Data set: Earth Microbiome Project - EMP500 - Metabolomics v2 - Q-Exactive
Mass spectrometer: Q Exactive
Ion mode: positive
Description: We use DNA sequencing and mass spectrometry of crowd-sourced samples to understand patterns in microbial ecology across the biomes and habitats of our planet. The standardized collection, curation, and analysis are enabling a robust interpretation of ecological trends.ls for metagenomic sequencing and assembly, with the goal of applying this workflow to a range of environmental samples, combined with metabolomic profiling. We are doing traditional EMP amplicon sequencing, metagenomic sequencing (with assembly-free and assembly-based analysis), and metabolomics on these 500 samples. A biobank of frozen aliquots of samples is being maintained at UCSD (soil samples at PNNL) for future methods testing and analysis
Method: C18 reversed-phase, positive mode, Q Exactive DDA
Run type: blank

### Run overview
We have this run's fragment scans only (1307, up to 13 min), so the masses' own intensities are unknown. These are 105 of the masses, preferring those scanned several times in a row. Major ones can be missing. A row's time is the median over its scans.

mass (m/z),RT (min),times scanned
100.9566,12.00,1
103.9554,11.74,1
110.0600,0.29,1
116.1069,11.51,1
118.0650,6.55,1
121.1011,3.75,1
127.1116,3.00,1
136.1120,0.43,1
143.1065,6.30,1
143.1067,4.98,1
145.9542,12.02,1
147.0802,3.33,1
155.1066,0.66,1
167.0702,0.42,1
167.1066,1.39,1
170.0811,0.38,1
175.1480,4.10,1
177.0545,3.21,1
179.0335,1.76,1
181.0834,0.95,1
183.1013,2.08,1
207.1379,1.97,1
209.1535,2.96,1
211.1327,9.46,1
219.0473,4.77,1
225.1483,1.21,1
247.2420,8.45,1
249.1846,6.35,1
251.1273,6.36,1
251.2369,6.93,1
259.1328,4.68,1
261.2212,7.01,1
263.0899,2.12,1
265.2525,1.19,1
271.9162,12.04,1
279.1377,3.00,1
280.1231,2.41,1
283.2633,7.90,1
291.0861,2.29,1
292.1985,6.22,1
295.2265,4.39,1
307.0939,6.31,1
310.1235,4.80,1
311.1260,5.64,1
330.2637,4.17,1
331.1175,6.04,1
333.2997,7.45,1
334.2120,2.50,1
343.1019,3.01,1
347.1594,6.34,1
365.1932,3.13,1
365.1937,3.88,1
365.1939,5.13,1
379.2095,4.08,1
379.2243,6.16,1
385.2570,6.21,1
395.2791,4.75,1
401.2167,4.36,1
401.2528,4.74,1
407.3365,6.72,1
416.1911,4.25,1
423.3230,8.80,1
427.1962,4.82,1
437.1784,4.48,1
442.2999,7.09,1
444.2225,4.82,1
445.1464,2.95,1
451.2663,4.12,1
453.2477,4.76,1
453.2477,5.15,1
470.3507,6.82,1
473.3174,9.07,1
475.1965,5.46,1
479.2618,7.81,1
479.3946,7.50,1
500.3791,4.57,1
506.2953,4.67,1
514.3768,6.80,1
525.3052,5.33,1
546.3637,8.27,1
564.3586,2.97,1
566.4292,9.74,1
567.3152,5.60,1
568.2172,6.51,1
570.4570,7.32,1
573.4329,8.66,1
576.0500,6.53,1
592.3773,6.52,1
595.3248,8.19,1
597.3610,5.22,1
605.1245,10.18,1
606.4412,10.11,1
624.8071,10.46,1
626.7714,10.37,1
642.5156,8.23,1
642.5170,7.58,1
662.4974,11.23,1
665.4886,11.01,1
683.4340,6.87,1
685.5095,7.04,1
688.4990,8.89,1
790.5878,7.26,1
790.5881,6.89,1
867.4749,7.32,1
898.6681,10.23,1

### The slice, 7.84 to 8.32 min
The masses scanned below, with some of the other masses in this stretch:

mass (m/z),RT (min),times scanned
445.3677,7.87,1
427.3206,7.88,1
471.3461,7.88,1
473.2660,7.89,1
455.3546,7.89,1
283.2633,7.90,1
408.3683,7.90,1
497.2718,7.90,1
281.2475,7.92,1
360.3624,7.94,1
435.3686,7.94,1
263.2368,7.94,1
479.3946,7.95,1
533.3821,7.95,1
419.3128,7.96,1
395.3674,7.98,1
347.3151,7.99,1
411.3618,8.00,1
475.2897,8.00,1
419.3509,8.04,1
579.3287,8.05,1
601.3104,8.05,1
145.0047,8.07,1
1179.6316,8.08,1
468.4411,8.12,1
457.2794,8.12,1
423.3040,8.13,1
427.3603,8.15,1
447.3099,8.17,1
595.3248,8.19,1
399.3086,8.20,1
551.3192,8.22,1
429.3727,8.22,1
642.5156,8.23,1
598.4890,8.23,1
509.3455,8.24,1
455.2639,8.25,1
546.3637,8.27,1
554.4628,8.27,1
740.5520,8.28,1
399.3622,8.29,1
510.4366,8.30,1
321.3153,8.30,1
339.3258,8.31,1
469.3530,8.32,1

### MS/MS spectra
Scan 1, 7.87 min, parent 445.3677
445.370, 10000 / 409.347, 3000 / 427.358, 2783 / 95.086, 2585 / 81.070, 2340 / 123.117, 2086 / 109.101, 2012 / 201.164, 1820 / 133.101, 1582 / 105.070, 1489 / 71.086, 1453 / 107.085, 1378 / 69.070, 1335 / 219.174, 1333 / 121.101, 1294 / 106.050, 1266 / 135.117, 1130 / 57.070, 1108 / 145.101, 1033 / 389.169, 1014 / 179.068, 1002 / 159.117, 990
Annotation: C29H49O3+; most likely C29H48O3 as [M+H]+. No structure assigned. Estimated probability 0.90.
Peak formulas, by exact mass:
445.370 precursor
409.347 C29H45O+ loss of 2 H2O
219.174 C15H23O+
201.164 C15H21+
159.117 C12H15+
145.101 C11H13+
135.117 C10H15+
133.101 C10H13+
123.117 C9H15+
121.101 C9H13+
109.101 C8H13+
107.085 C8H11+
105.070 C8H9+
95.086 C7H11+
81.070 C6H9+
71.086 C5H11+
69.070 C5H9+
57.070 C4H9+

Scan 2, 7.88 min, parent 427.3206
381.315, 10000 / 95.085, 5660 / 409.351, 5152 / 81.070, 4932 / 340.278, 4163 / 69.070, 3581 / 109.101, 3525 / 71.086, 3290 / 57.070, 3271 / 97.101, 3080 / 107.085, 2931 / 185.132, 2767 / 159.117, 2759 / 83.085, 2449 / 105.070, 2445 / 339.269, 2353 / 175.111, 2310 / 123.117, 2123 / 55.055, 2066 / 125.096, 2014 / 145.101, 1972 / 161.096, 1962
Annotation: Tentative composition C28H43O3+. Estimated probability 0.83.
Peak formulas, by exact mass:
381.315 C27H41O+ loss of CH2O2
185.132 C14H17+
175.111 C12H15O+
161.096 C11H13O+
159.117 C12H15+
145.101 C11H13+
125.096 C8H13O+
123.117 C9H15+
109.101 C8H13+
107.085 C8H11+
105.070 C8H9+
97.101 C7H13+
95.085 C7H11+
83.085 C6H11+
81.070 C6H9+
71.086 C5H11+
69.070 C5H9+
57.070 C4H9+
55.055 C4H7+

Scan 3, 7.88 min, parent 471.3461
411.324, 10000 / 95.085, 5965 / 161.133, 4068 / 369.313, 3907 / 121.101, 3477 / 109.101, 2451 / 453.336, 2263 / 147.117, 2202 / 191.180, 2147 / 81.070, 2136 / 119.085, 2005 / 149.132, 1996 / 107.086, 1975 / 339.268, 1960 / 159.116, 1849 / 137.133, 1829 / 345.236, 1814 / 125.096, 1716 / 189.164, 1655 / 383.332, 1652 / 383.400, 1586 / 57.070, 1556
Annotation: Tentative composition C30H47O4+. A better scan would help confirm this. Estimated probability 0.83.
Peak formulas, by exact mass:
453.336 C30H45O3+ loss of H2O
411.324 C28H43O2+ loss of C2H4O2
339.268 C24H35O+
191.180 C14H23+
189.164 C14H21+
161.133 C12H17+
159.116 C12H15+
149.132 C11H17+
147.117 C11H15+
137.133 C10H17+
125.096 C8H13O+
121.101 C9H13+
119.085 C9H11+
109.101 C8H13+
107.086 C8H11+
95.085 C7H11+
81.070 C6H9+
57.070 C4H9+

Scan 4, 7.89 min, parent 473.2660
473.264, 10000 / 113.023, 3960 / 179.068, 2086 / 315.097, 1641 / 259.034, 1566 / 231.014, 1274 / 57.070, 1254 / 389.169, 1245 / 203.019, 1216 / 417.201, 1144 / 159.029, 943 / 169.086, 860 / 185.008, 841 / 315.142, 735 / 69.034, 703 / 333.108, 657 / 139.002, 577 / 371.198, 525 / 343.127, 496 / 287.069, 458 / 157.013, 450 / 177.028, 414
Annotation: Low-mass fragments fit 169.086 C9H13O3+, 159.029 C6H7O5+, 157.013 C6H5O5+, 113.023 C5H5O3+, 69.034 C4H5O+, 57.070 C4H9+.

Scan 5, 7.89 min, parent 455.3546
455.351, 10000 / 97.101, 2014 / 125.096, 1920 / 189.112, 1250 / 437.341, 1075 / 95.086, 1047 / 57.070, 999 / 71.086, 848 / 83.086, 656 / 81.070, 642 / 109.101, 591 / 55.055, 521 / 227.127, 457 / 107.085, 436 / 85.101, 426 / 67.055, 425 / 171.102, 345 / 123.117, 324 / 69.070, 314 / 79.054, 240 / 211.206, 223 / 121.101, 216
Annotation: Low-mass fragments fit 125.096 C8H13O+, 123.117 C9H15+, 121.101 C9H13+, 109.101 C8H13+, 107.085 C8H11+, 97.101 C7H13+, 95.086 C7H11+, 85.101 C6H13+, 83.086 C6H11+, 81.070 C6H9+, 79.054 C6H7+, 71.086 C5H11+, 69.070 C5H9+, 67.055 C5H7+, 55.055 C4H7+.

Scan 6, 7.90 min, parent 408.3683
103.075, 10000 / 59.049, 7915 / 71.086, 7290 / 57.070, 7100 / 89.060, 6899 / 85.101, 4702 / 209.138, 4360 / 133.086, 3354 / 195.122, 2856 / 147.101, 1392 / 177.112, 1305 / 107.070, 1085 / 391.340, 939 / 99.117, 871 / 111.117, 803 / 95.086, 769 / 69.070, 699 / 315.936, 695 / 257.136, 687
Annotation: [M+NH4]+ of C22H46O5; a weak lead is 1-[2-[2-[2-(2-methoxyethoxy)ethoxy]ethoxy]ethoxy]tridecane, CCCCCCCCCCCCCOCCOCCOCCOCCOC or something close to it. Estimated probability 0.69. Likely class: Organooxygen compounds.
Peak formulas, by exact mass:
209.138 C9H21O5+
195.122 C8H19O5+
147.101 C7H15O3+
111.117 C8H15+
107.070 C4H11O3+
103.075 C5H11O2+
99.117 C7H15+
95.086 C7H11+
85.101 C6H13+
71.086 C5H11+
69.070 C5H9+
59.049 C3H7O+
57.070 C4H9+

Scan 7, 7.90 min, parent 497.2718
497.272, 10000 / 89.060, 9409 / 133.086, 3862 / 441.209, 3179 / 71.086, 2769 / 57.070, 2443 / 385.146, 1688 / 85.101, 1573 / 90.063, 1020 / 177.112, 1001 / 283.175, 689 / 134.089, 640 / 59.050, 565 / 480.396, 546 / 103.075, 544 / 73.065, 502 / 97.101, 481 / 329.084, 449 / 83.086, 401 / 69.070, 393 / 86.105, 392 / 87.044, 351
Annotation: C24H42NaO9+; most likely C24H42O9 as [M+Na]+. No structure assigned. Estimated probability 0.90.
Peak formulas, by exact mass:
497.272 precursor
441.209 C20H34NaO9+ loss of C4H8
385.146 C16H26NaO9+
329.084 C12H18NaO9+
283.175 C12H27O7+
177.112 C8H17O4+
133.086 C6H13O3+
103.075 C5H11O2+
97.101 C7H13+
89.060 C4H9O2+
85.101 C6H13+
83.086 C6H11+
73.065 C4H9O+
71.086 C5H11+
69.070 C5H9+
59.050 C3H7O+
57.070 C4H9+

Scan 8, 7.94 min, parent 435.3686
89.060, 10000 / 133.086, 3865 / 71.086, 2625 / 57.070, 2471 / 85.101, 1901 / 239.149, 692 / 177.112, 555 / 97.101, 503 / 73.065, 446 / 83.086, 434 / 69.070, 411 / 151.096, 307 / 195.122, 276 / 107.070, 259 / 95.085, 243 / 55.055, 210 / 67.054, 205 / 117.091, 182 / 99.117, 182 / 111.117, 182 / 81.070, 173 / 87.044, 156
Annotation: [M+H]+ of C24H50O6; a weak lead is CCCCCCCCCCCCCCOCCOCCOCCOCCOCCO or something close to it. Estimated probability 0.54. Likely class: Organooxygen compounds.
Peak formulas, by exact mass:
239.149 C10H23O6+
97.101 C7H13+
85.101 C6H13+
83.086 C6H11+
73.065 C4H9O+
71.086 C5H11+
69.070 C5H9+
57.070 C4H9+

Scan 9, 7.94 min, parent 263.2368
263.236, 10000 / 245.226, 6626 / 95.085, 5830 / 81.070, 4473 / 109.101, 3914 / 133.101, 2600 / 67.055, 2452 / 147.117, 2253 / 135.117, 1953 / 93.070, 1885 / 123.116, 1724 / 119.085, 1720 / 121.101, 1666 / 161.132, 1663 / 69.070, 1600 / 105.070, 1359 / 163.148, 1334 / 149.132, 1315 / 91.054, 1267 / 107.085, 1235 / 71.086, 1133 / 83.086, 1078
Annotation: Composition C18H31O+; not identified further. Estimated probability 1.00. Likely class: Fatty Acyls.
Peak formulas, by exact mass:
263.236 precursor
245.226 C18H29+ loss of H2O
163.148 C12H19+
161.132 C12H17+
149.132 C11H17+
147.117 C11H15+
135.117 C10H15+
133.101 C10H13+
123.116 C9H15+
121.101 C9H13+
119.085 C9H11+
109.101 C8H13+
107.085 C8H11+
105.070 C8H9+
95.085 C7H11+
93.070 C7H9+
91.054 C7H7+
83.086 C6H11+
81.070 C6H9+
71.086 C5H11+
69.070 C5H9+
67.055 C5H7+

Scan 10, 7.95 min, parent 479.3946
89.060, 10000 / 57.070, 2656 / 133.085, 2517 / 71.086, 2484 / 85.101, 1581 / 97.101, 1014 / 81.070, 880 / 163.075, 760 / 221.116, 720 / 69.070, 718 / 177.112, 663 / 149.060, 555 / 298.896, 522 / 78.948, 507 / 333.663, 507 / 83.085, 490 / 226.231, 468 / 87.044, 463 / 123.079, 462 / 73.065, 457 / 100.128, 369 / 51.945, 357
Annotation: [M+H]+ of C26H54O7; a weak lead is 3,6,9,12,15,18-Hexaoxadotriacontan-1-ol, CCCCCCCCCCCCCCOCCOCCOCCOCCOCCOCCO or something close to it. Estimated probability 0.65. Likely class: Organooxygen compounds.
Peak formulas, by exact mass:
163.075 C10H11O2+
149.060 C9H9O2+
97.101 C7H13+
87.044 C4H7O2+
85.101 C6H13+
83.085 C6H11+
81.070 C6H9+
73.065 C4H9O+
71.086 C5H11+
69.070 C5H9+
57.070 C4H9+

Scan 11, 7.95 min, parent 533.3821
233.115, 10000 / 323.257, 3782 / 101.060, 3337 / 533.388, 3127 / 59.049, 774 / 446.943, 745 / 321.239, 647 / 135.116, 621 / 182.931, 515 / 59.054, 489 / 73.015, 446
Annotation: Tentative composition C30H54NaO6+. Estimated probability 0.53.
Peak formulas, by exact mass:
323.257 C20H35O3+
321.239 C18H34NaO3+
233.115 C12H18NaO3+
135.116 C10H15+
101.060 C5H9O2+
59.049 C3H7O+

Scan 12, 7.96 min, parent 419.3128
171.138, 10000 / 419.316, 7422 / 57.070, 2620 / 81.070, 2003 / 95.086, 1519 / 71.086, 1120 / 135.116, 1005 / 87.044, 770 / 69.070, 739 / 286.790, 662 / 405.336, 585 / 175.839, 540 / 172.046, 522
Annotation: Low-mass fragments fit 171.138 C10H19O2+, 135.116 C10H15+, 95.086 C7H11+, 87.044 C4H7O2+, 81.070 C6H9+, 71.086 C5H11+, 69.070 C5H9+, 57.070 C4H9+. Formula candidates: C24H44NaO4+, score 0.26.

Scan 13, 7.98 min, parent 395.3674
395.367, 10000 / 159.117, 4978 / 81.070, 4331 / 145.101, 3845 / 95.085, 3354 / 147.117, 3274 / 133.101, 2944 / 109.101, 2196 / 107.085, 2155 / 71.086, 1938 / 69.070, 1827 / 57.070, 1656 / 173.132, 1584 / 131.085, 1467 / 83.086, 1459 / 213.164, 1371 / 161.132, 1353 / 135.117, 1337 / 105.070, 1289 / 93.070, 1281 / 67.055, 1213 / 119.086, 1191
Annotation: C29H47+; most likely C29H50O2 as [M+H-2H2O]+. No structure assigned. Estimated probability 0.86. Likely class: Steroids and steroid derivatives.
Peak formulas, by exact mass:
395.367 precursor
213.164 C16H21+
173.132 C13H17+
161.132 C12H17+
159.117 C12H15+
147.117 C11H15+
145.101 C11H13+
135.117 C10H15+
133.101 C10H13+
131.085 C10H11+
119.086 C9H11+
109.101 C8H13+
107.085 C8H11+
105.070 C8H9+
95.085 C7H11+
93.070 C7H9+
83.086 C6H11+
81.070 C6H9+
71.086 C5H11+
69.070 C5H9+
67.055 C5H7+
57.070 C4H9+

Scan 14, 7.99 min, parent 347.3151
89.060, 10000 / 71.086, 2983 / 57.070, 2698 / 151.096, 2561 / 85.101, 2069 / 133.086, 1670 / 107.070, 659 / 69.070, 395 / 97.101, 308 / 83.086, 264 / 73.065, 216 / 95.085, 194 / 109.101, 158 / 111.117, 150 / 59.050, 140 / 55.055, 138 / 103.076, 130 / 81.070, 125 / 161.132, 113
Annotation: [M+H]+ of C20H42O4; probably 2-[2-(2-tetradecoxyethoxy)ethoxy]ethanol, CCCCCCCCCCCCCCOCCOCCOCCO or a near isomer. Estimated probability 0.71. Likely class: Organooxygen compounds.
Peak formulas, by exact mass:
151.096 C6H15O4+
107.070 C4H11O3+
85.101 C6H13+
71.086 C5H11+
57.070 C4H9+

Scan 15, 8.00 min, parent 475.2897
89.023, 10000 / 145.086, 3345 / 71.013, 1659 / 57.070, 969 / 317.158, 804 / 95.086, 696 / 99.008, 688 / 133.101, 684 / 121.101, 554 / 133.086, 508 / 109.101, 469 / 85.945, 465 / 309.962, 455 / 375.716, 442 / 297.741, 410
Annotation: Tentative composition C24H43O9+. Estimated probability 0.51.
Peak formulas, by exact mass:
145.086 C7H13O3+
133.101 C10H13+
133.086 C6H13O3+
121.101 C9H13+
109.101 C8H13+
99.008 C4H3O3+
95.086 C7H11+
89.023 C3H5O3+
71.013 C3H3O2+
57.070 C4H9+

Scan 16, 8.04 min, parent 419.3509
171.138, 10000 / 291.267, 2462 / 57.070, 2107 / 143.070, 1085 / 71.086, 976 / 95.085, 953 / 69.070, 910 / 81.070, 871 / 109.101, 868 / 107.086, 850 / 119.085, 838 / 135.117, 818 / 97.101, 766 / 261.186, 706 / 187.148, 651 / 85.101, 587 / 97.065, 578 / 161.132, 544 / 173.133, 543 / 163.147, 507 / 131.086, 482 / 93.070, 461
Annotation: C27H47O3+; most likely C27H46O3 as [M+H]+. No structure assigned. Estimated probability 0.77.
Peak formulas, by exact mass:
291.267 C20H35O+
187.148 C14H19+
173.133 C13H17+
171.138 C10H19O2+
163.147 C12H19+
161.132 C12H17+
143.070 C7H11O3+
135.117 C10H15+
131.086 C10H11+
119.085 C9H11+
109.101 C8H13+
107.086 C8H11+
97.101 C7H13+
97.065 C6H9O+
95.085 C7H11+
93.070 C7H9+
85.101 C6H13+
81.070 C6H9+
71.086 C5H11+
69.070 C5H9+
57.070 C4H9+

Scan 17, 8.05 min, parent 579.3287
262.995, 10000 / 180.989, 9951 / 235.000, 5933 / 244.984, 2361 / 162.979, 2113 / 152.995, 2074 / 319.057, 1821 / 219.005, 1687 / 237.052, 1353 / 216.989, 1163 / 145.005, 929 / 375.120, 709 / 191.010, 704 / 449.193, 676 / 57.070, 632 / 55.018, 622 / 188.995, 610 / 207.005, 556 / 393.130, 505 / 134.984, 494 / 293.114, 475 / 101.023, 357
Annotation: Tentative composition C28H52O10P+. Estimated probability 0.67.
Peak formulas, by exact mass:
449.193 C20H34O9P+
393.130 C16H26O9P+
293.114 C12H22O6P+
262.995 C8H8O8P+
244.984 C8H6O7P+
237.052 C8H14O6P+
235.000 C7H8O7P+
219.005 C7H8O6P+
216.989 C7H6O6P+
207.005 C6H8O6P+
191.010 C6H8O5P+
188.995 C6H6O5P+
180.989 C4H6O6P+
162.979 C4H4O5P+
152.995 C3H6O5P+
145.005 C5H6O3P+
134.984 C3H4O4P+
57.070 C4H9+
55.018 C3H3O+

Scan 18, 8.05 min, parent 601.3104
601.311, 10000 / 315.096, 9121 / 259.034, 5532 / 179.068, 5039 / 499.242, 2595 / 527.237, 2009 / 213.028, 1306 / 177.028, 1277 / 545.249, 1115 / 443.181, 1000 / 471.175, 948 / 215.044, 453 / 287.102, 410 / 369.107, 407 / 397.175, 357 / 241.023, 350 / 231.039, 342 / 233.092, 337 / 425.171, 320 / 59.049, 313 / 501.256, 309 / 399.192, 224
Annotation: C28H51NaO10P+; most likely C28H51O10P as [M+Na]+. No structure assigned. Estimated probability 0.82.
Peak formulas, by exact mass:
601.311 precursor
545.249 C24H43NaO10P+ loss of C4H8
527.237 C24H41NaO9P+ loss of C4H10O
499.242 C23H41NaO8P+
471.175 C20H33NaO9P+
443.181 C19H33NaO8P+
369.107 C15H23NaO7P+
315.096 C12H21NaO6P+
287.102 C11H21NaO5P+
259.034 C8H13NaO6P+
215.044 C7H13NaO4P+
213.028 C7H11NaO4P+
179.068 C8H12NaO3+
177.028 C4H11NaO4P+

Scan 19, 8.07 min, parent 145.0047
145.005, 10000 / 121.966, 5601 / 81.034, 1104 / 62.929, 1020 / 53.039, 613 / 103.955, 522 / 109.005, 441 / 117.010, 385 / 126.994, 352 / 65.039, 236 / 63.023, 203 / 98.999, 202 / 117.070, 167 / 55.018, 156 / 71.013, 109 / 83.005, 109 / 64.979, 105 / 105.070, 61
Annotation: Reads as inorganic or metal-containing ion. Estimated probability 0.80.

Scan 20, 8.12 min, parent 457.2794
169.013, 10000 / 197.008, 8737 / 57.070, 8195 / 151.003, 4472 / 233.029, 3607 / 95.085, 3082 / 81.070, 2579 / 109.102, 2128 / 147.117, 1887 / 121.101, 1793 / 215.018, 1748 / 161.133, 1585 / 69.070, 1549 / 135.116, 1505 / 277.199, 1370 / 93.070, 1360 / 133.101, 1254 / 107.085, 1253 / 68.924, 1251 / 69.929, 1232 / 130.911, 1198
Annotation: C24H41O8+; most likely C24H40O8 as [M+H]+. No structure assigned. Estimated probability 0.86.
Peak formulas, by exact mass:
233.029 C8H9O8+
215.018 C8H7O7+
197.008 C8H5O6+
169.013 C7H5O5+
161.133 C12H17+
147.117 C11H15+
135.116 C10H15+
133.101 C10H13+
121.101 C9H13+
109.102 C8H13+
107.085 C8H11+
95.085 C7H11+
93.070 C7H9+
81.070 C6H9+
69.070 C5H9+
57.070 C4H9+

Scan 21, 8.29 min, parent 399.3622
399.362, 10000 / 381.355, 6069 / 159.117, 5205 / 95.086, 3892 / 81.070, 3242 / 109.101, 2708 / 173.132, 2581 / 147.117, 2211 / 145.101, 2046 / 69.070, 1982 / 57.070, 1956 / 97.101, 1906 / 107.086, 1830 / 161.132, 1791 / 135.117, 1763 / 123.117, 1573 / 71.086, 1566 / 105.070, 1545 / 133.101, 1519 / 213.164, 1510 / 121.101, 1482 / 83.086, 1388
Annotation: Composition C28H47O+; not identified further. Estimated probability 1.00. Likely class: Steroids and steroid derivatives.
Peak formulas, by exact mass:
399.362 precursor
213.164 C16H21+
173.132 C13H17+
161.132 C12H17+
159.117 C12H15+
147.117 C11H15+
145.101 C11H13+
135.117 C10H15+
133.101 C10H13+
123.117 C9H15+
121.101 C9H13+
109.101 C8H13+
107.086 C8H11+
105.070 C8H9+
97.101 C7H13+
95.086 C7H11+
83.086 C6H11+
81.070 C6H9+
71.086 C5H11+
69.070 C5H9+
57.070 C4H9+

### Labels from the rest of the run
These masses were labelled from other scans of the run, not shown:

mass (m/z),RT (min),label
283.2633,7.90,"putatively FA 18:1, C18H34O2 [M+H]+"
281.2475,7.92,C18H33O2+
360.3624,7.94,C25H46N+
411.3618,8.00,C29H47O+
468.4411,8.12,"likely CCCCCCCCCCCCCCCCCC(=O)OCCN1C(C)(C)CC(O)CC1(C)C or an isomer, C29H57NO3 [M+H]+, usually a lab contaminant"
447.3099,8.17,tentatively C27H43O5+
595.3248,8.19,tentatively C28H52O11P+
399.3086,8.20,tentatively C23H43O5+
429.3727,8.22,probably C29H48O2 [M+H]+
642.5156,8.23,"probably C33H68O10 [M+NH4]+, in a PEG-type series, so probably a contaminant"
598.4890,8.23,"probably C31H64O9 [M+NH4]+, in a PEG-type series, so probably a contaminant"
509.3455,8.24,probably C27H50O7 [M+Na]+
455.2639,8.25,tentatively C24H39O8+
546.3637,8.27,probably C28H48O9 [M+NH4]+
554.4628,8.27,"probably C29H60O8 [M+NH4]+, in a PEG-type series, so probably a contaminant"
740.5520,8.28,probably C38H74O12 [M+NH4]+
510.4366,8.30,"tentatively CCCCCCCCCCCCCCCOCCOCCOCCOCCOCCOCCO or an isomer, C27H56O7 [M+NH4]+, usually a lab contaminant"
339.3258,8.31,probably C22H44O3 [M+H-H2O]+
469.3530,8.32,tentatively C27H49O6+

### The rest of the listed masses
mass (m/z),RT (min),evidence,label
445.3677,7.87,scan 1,probably C29H48O3 [M+H]+
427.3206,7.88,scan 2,tentatively C28H43O3+
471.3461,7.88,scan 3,tentatively C30H47O4+
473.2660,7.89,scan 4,no label
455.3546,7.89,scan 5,no label
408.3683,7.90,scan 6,"tentatively 1-[2-[2-[2-(2-methoxyethoxy)ethoxy]ethoxy]ethoxy]tridecane or an isomer, C22H46O5 [M+NH4]+, usually a lab contaminant"
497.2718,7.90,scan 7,probably C24H42O9 [M+Na]+
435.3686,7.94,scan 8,"tentatively CCCCCCCCCCCCCCOCCOCCOCCOCCOCCO or an isomer, C24H50O6 [M+H]+, usually a lab contaminant"
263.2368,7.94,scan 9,C18H31O+
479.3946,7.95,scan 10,"tentatively 3,6,9,12,15,18-Hexaoxadotriacontan-1-ol or an isomer, C26H54O7 [M+H]+, usually a lab contaminant"
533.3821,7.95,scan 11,tentatively C30H54NaO6+
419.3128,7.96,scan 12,no label
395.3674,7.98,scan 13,probably C29H50O2 [M+H-2H2O]+
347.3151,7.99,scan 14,"likely 2-[2-(2-tetradecoxyethoxy)ethoxy]ethanol or an isomer, C20H42O4 [M+H]+, usually a lab contaminant"
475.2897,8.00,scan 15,tentatively C24H43O9+
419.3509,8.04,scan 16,probably C27H46O3 [M+H]+
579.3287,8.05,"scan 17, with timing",probably [M+H]+ of the molecule that gives 601.3104 (C28H51O10P)
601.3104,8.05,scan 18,probably C28H51O10P [M+Na]+
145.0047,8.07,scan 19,probably an inorganic or metal-containing ion
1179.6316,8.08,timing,probably [2M+Na]+ of the molecule that gives 601.3104 (C28H51O10P)
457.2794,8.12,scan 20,probably C24H40O8 [M+H]+
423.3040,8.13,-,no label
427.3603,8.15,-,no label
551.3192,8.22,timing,probably [M+Na]+ of the molecule that gives 546.3637 (C28H48O9)
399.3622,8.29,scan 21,C28H47O+
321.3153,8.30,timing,probably [M+H-2H2O]+ of the molecule that gives 339.3258 (C22H44O3)

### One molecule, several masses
- At 8.05 min, 3 masses probably come from one molecule, C28H51O10P: 601.3104 [M+Na]+, 579.3287 [M+H]+ and 1179.6316 [2M+Na]+.
- At 8.27 min, 2 masses probably come from one molecule, C28H48O9: 546.3637 [M+NH4]+ and 551.3192 [M+Na]+.
- At 8.31 min, 2 masses probably come from one molecule, C22H44O3: 339.3258 [M+H-H2O]+ and 321.3153 [M+H-2H2O]+.